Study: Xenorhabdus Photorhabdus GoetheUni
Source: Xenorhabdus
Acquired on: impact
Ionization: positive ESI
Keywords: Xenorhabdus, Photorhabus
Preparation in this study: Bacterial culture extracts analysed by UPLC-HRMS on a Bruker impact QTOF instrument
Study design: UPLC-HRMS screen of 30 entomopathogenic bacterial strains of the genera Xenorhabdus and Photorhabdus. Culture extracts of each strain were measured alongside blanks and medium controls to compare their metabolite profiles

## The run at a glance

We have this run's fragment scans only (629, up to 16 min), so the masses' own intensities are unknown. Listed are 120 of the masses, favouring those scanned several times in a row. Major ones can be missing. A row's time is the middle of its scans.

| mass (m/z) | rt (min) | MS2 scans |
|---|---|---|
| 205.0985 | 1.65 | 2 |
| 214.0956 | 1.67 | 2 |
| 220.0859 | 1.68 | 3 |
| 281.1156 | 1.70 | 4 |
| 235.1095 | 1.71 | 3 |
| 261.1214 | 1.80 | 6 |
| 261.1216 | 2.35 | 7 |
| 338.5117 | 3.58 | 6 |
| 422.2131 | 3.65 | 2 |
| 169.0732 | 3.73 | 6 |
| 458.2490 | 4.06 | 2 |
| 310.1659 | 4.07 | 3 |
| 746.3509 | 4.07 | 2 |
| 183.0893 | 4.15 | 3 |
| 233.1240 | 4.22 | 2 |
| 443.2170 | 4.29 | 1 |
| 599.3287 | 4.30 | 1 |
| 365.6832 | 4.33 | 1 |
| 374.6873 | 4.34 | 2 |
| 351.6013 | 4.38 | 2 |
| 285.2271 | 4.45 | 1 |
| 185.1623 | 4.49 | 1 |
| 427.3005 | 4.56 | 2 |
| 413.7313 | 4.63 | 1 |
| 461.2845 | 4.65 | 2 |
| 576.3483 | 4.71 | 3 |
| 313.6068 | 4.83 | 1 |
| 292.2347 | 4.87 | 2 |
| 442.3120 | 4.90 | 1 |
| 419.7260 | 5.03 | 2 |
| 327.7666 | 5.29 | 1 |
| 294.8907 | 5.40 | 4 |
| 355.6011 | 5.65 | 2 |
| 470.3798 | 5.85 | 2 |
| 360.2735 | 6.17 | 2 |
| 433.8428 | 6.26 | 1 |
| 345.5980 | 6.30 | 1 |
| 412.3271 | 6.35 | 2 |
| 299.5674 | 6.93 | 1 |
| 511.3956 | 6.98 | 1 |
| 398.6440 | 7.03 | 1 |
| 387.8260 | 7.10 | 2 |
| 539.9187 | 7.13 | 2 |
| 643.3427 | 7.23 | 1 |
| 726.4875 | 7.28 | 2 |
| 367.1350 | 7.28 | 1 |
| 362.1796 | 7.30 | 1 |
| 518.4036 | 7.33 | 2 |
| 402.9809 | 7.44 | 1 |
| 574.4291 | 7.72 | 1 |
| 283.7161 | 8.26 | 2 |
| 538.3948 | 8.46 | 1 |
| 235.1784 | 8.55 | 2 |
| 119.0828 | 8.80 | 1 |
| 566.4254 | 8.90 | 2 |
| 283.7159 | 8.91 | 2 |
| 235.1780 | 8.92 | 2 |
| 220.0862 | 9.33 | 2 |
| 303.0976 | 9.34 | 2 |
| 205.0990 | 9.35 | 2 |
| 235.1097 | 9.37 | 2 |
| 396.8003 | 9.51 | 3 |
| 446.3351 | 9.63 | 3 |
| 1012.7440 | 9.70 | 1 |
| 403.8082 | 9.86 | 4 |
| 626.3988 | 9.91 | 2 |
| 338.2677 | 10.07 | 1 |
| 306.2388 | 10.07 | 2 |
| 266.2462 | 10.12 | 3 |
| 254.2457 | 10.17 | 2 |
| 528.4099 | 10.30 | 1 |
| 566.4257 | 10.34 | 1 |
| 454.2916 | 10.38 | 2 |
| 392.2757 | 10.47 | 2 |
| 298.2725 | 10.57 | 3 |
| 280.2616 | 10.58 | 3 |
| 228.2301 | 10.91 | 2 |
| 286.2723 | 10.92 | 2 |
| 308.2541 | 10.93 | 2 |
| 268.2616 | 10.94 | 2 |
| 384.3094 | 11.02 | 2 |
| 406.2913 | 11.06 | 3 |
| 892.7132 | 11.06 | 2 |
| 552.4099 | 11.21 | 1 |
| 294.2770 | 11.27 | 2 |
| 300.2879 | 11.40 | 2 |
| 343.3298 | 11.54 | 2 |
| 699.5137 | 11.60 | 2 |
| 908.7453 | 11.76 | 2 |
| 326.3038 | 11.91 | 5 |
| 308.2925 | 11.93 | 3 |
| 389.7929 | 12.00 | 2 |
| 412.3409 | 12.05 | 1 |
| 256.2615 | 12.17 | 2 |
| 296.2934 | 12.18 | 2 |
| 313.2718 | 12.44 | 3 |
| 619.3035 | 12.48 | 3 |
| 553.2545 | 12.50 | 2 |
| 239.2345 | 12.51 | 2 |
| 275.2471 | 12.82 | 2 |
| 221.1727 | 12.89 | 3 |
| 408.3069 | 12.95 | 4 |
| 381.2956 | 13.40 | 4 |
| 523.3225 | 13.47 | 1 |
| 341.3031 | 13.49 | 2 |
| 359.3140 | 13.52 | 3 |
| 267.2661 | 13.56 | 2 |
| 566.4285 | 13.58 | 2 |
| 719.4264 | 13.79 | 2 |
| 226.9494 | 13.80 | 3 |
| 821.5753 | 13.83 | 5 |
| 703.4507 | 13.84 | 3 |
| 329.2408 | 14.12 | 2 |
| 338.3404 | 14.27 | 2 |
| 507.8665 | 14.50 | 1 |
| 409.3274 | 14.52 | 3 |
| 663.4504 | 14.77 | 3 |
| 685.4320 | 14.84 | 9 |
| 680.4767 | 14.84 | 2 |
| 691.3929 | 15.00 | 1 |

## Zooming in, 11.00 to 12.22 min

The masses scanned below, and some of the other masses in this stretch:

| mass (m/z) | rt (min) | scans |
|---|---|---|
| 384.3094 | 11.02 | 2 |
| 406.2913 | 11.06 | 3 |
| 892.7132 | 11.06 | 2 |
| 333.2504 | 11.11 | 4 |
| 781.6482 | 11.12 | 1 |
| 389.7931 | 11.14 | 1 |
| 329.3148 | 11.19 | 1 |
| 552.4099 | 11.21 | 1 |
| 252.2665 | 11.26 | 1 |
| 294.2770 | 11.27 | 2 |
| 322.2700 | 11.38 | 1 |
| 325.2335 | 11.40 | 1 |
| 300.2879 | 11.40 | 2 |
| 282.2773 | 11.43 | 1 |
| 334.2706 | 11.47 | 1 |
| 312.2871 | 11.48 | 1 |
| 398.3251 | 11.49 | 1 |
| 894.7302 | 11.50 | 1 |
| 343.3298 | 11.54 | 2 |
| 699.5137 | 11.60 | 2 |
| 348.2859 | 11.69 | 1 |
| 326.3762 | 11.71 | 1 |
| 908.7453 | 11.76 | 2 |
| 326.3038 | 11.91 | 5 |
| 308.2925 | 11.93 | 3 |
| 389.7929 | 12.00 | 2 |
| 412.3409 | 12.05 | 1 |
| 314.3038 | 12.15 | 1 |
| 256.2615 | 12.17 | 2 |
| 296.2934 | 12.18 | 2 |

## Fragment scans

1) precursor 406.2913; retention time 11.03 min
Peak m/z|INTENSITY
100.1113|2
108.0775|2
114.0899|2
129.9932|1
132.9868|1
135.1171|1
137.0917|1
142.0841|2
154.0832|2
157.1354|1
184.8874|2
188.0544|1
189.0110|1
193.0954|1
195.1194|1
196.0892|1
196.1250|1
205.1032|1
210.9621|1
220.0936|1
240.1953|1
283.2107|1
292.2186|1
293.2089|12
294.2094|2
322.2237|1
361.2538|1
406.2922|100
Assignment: Ion C22H41NNaO4+, likely [M+Na]+ of C22H41NO4; structure open. Confidence 0.82. Likely class: Carboxylic acids and derivatives. This ion alone may not settle the call.

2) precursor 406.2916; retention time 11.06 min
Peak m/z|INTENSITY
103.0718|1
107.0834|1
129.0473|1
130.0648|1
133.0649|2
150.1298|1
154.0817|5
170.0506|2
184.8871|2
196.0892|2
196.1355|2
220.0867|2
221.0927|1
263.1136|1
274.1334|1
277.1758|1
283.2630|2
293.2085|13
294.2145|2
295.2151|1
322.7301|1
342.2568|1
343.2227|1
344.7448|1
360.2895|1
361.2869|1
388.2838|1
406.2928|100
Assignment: Ion C22H41NNaO4+, likely [M+Na]+ of C22H41NO4; structure open. This ion alone may not settle the call. Confidence 0.81.

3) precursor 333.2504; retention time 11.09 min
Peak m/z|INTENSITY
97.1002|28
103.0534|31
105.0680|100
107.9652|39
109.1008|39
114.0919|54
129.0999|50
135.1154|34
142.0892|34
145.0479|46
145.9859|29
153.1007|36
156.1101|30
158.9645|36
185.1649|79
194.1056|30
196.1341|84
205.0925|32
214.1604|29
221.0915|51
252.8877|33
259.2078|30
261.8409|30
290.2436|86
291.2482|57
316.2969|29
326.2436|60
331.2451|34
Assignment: Mass differences fit HNCO to 290.2436. Fragments with one fitting formula: 114.0919 C6H12NO+, 109.1008 C8H13+, 97.1002 C7H13+. No formula scored well. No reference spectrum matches.

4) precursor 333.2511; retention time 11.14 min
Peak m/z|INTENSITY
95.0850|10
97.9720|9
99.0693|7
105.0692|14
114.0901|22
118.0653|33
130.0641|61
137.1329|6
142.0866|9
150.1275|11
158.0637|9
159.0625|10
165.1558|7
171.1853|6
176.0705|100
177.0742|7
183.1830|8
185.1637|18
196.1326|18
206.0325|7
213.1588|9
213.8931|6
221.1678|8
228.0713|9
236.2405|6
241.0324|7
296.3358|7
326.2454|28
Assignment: Fragments with one fitting formula: 171.1853 C10H23N2+, 150.1275 C10H16N+, 142.0866 C7H12NO2+, 137.1329 C10H17+. Candidate ion formulas, none certain: C20H33N2O2+, score 0.37. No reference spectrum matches.

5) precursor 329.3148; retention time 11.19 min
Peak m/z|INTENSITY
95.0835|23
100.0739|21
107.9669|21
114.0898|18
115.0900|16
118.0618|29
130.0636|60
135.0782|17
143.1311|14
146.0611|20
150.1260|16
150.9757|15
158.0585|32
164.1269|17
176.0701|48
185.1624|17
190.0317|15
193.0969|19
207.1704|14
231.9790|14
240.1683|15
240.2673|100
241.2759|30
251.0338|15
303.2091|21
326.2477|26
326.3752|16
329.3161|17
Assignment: Candidate ion formulas, none certain: C19H41N2O2+, score 0.13. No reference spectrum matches.

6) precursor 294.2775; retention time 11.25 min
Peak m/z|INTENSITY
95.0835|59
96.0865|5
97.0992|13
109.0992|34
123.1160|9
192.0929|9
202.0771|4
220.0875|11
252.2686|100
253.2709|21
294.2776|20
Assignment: Tentative composition C19H36NO+. This ion alone may not settle the call. Confidence 0.62.

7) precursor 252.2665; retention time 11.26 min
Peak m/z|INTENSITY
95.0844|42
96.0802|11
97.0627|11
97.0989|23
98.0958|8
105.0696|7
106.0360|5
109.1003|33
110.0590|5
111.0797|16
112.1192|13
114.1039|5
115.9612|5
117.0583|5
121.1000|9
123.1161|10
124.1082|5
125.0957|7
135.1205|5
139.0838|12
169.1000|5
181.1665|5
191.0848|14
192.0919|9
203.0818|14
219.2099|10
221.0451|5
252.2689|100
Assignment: Fragments: 123.1161 C9H15+, 121.1000 C9H13+, 109.1003 C8H13+, 97.0989 C7H13+, 96.0802 C6H10N+, 95.0844 C7H11+. Tentative composition C17H34N+.

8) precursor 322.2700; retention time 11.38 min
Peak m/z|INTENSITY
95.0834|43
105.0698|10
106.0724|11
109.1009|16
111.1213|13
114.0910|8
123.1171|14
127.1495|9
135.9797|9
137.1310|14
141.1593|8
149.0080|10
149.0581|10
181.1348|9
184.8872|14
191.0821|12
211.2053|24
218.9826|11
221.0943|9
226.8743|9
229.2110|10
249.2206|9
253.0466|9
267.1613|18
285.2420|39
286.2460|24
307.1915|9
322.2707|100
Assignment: Mass differences fit 2 H2O to 286.2460. Ion formula C18H37NNaO2+; adduct and structure open. This ion alone may not settle the call.

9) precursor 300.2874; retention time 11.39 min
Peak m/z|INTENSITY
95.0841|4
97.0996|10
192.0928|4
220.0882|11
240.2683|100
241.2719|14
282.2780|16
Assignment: Ion C18H38NO2+, likely [M+H]+ of C18H37NO2; structure open. This scan alone may not settle the call. Confidence 0.91.
Chance of each structure for C18H37NO2 [M+H]+:
- N-[(2S,3R)-3-hydroxyhexadecan-2-yl]acetamide, CCCCCCCCCCCCCC(O)C(C)NC(C)=O 20%
- N-(16-hydroxyhexadecyl)acetamide, CC(=O)NCCCCCCCCCCCCCCCCO 16%
- N-(2-hydroxyhexadecan-6-yl)acetamide, CCCCCCCCCCC(CCCC(C)O)NC(C)=O 3%
- none of these 61%

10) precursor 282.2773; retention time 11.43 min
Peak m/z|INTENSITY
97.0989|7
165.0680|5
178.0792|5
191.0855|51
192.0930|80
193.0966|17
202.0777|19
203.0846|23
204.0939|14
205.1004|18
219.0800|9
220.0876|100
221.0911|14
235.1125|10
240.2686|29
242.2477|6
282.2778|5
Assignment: Tentative composition C18H36NO+. This scan alone may not settle the call. Some main peaks are unassigned, so the spectrum may be mixed.

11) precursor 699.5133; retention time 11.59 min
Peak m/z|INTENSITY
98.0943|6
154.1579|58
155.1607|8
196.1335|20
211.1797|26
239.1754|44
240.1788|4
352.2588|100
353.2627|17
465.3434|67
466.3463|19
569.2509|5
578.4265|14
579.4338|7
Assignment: Assigned product ions: 211.1797 C12H23N2O+, 196.1335 C11H18NO2+, 154.1579 C10H20N+, 98.0943 C6H12N+. Ion C39H67N6O5+, likely [M+H]+ of C39H66N6O5; structure open. Confidence 0.82. Likely class: Carboxylic acids and derivatives.

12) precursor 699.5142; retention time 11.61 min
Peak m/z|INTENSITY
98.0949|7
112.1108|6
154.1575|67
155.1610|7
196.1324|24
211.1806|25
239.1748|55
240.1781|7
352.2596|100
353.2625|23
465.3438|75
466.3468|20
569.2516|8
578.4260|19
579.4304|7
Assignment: Peaks explained: 211.1806 C12H23N2O+, 196.1324 C11H18NO2+, 154.1575 C10H20N+, 112.1108 C7H14N+, 98.0949 C6H12N+. Ion C39H67N6O5+, likely [M+H]+ of C39H66N6O5; structure open. Confidence 0.82.

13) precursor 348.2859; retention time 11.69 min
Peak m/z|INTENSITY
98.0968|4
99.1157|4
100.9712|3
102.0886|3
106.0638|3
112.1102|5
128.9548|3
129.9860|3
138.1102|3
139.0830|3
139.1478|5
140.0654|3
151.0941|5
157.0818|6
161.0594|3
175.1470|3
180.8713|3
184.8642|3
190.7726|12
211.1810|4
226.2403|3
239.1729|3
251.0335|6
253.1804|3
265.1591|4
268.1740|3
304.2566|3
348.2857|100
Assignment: Tentative composition C22H38NO2+. This scan alone may not settle the call.

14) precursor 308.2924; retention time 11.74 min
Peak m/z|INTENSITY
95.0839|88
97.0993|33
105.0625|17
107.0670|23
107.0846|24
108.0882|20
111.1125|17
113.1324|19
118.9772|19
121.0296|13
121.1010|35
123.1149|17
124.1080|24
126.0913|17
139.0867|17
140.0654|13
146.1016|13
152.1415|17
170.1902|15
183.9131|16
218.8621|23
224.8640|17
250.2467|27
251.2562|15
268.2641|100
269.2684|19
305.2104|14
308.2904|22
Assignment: Ion formula C20H38NO+; adduct and structure open. This scan alone may not settle the call. Some main peaks are unassigned, so the spectrum may be mixed.

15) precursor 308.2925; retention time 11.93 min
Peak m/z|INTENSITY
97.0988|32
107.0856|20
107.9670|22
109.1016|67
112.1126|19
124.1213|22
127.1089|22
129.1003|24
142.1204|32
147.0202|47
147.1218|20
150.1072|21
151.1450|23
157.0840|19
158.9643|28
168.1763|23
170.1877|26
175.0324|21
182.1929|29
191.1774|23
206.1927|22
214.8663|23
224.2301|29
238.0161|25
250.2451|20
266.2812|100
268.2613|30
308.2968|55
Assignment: Mass differences fit C2H2O to 266.2812. Fragments with one fitting formula: 170.1877 C11H24N+, 112.1126 C7H14N+, 109.1016 C8H13+, 107.0856 C8H11+, 97.0988 C7H13+. No formula scored well. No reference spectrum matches.

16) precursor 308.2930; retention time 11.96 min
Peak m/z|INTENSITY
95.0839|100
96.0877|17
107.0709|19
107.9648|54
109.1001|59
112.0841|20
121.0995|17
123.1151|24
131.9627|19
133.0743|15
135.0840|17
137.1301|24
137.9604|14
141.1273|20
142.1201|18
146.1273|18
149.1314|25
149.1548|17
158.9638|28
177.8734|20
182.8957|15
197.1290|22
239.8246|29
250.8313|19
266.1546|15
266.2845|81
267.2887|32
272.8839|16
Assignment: Candidate ion formulas, none certain: C20H38NO+, score 0.56. Top candidate: [M+H]+ of C20H37NO. Assuming C20H38NO+: peaks explained: 266.2845 C18H36N+, 109.1001 C8H13+, 95.0839 C7H11+. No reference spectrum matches.

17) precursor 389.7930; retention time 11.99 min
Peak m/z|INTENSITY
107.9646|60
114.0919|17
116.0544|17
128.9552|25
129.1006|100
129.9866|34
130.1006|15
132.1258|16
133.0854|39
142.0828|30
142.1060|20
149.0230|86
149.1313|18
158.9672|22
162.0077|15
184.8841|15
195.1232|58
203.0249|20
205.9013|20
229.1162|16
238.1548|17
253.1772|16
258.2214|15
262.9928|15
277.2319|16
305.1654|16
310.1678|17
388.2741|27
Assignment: Fragments with one fitting formula: 114.0919 C6H12NO+. No formula scored well. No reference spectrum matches.

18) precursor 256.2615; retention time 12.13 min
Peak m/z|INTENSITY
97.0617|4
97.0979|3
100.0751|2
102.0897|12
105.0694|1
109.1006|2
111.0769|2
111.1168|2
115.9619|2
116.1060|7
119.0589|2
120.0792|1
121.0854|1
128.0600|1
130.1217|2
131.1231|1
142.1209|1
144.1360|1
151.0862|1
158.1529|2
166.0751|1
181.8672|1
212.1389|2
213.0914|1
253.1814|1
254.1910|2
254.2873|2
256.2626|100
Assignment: Peaks explained: 116.1060 C6H14NO+, 111.1168 C8H15+, 102.0897 C5H12NO+, 100.0751 C5H10NO+. Tentative composition C16H34NO+. Confidence 0.60.
Chance of each structure for C16H33NO [M+H]+:
- N,N-dimethyltetradecanamide, CCCCCCCCCCCCCC(=O)N(C)C 18%
- none of these 82%

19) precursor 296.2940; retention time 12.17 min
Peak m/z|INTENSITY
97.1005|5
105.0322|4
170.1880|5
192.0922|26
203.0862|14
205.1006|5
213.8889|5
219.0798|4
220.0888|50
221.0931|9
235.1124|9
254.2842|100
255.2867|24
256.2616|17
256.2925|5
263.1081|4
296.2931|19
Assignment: Mass differences fit C2H2O to 254.2842. Ion C19H38NO+, likely [M+H]+ of C19H37NO; structure open. Confidence 0.72.
Chance of each structure for C19H37NO [M+H]+:
- CCCCCCCCC=CCCCCCCCNC(C)=O (in silico) 17%
- none of these 83%

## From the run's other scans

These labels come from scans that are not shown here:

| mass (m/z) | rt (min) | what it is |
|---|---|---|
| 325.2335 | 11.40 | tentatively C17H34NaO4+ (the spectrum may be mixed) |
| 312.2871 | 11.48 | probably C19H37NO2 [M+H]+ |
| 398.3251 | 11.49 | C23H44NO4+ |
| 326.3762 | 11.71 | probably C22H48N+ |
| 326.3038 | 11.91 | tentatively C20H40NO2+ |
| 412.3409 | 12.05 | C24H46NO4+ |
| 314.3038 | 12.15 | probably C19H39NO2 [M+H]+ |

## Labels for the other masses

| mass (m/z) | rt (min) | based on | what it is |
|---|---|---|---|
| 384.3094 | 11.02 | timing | probably [M+H]+ of the molecule that gives 406.2913 (C22H41NO4) |
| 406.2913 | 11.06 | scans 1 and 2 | probably C22H41NO4 [M+Na]+ |
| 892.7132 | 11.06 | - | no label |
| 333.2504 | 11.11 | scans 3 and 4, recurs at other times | no label (perhaps background, or a peak's tail) |
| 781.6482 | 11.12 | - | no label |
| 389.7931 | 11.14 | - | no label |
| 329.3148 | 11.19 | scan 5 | no label |
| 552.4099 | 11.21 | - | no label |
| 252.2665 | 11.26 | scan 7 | tentatively C17H34N+ |
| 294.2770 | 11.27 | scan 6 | tentatively C19H36NO+ |
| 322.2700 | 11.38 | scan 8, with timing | probably [M+Na]+ of the molecule that gives 300.2879 (C18H37NO2) |
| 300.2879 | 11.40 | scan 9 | probably C18H37NO2 [M+H]+ |
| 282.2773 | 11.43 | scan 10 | tentatively C18H36NO+ (the spectrum may be mixed) |
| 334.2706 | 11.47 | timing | probably [M+Na]+ of the molecule that gives 312.2871 (C19H37NO2) |
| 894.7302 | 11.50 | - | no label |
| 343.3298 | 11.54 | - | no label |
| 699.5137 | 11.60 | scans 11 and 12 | probably C39H66N6O5 [M+H]+ |
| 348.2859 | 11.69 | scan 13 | tentatively C22H38NO2+ |
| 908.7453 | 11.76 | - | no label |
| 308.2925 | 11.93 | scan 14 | probably C20H38NO+ (the spectrum may be mixed) |
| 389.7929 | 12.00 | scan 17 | no label |
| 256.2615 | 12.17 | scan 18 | tentatively C16H34NO+ |
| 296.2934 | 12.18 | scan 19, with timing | probably [M+H-H2O]+ of the molecule that gives 314.3038 (C19H39NO2) |

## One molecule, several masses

- At 11.06 min, 2 masses probably come from one molecule, C22H41NO4: 406.2913 [M+Na]+ and 384.3094 [M+H]+.
- At 11.40 min, 2 masses probably come from one molecule, C18H37NO2: 300.2879 [M+H]+ and 322.2700 [M+Na]+.
- At 11.48 min, 2 masses probably come from one molecule, C19H37NO2: 312.2871 [M+H]+ and 334.2706 [M+Na]+.
- At 12.15 min, 2 masses probably come from one molecule, C19H39NO2: 314.3038 [M+H]+ and 296.2934 [M+H-H2O]+.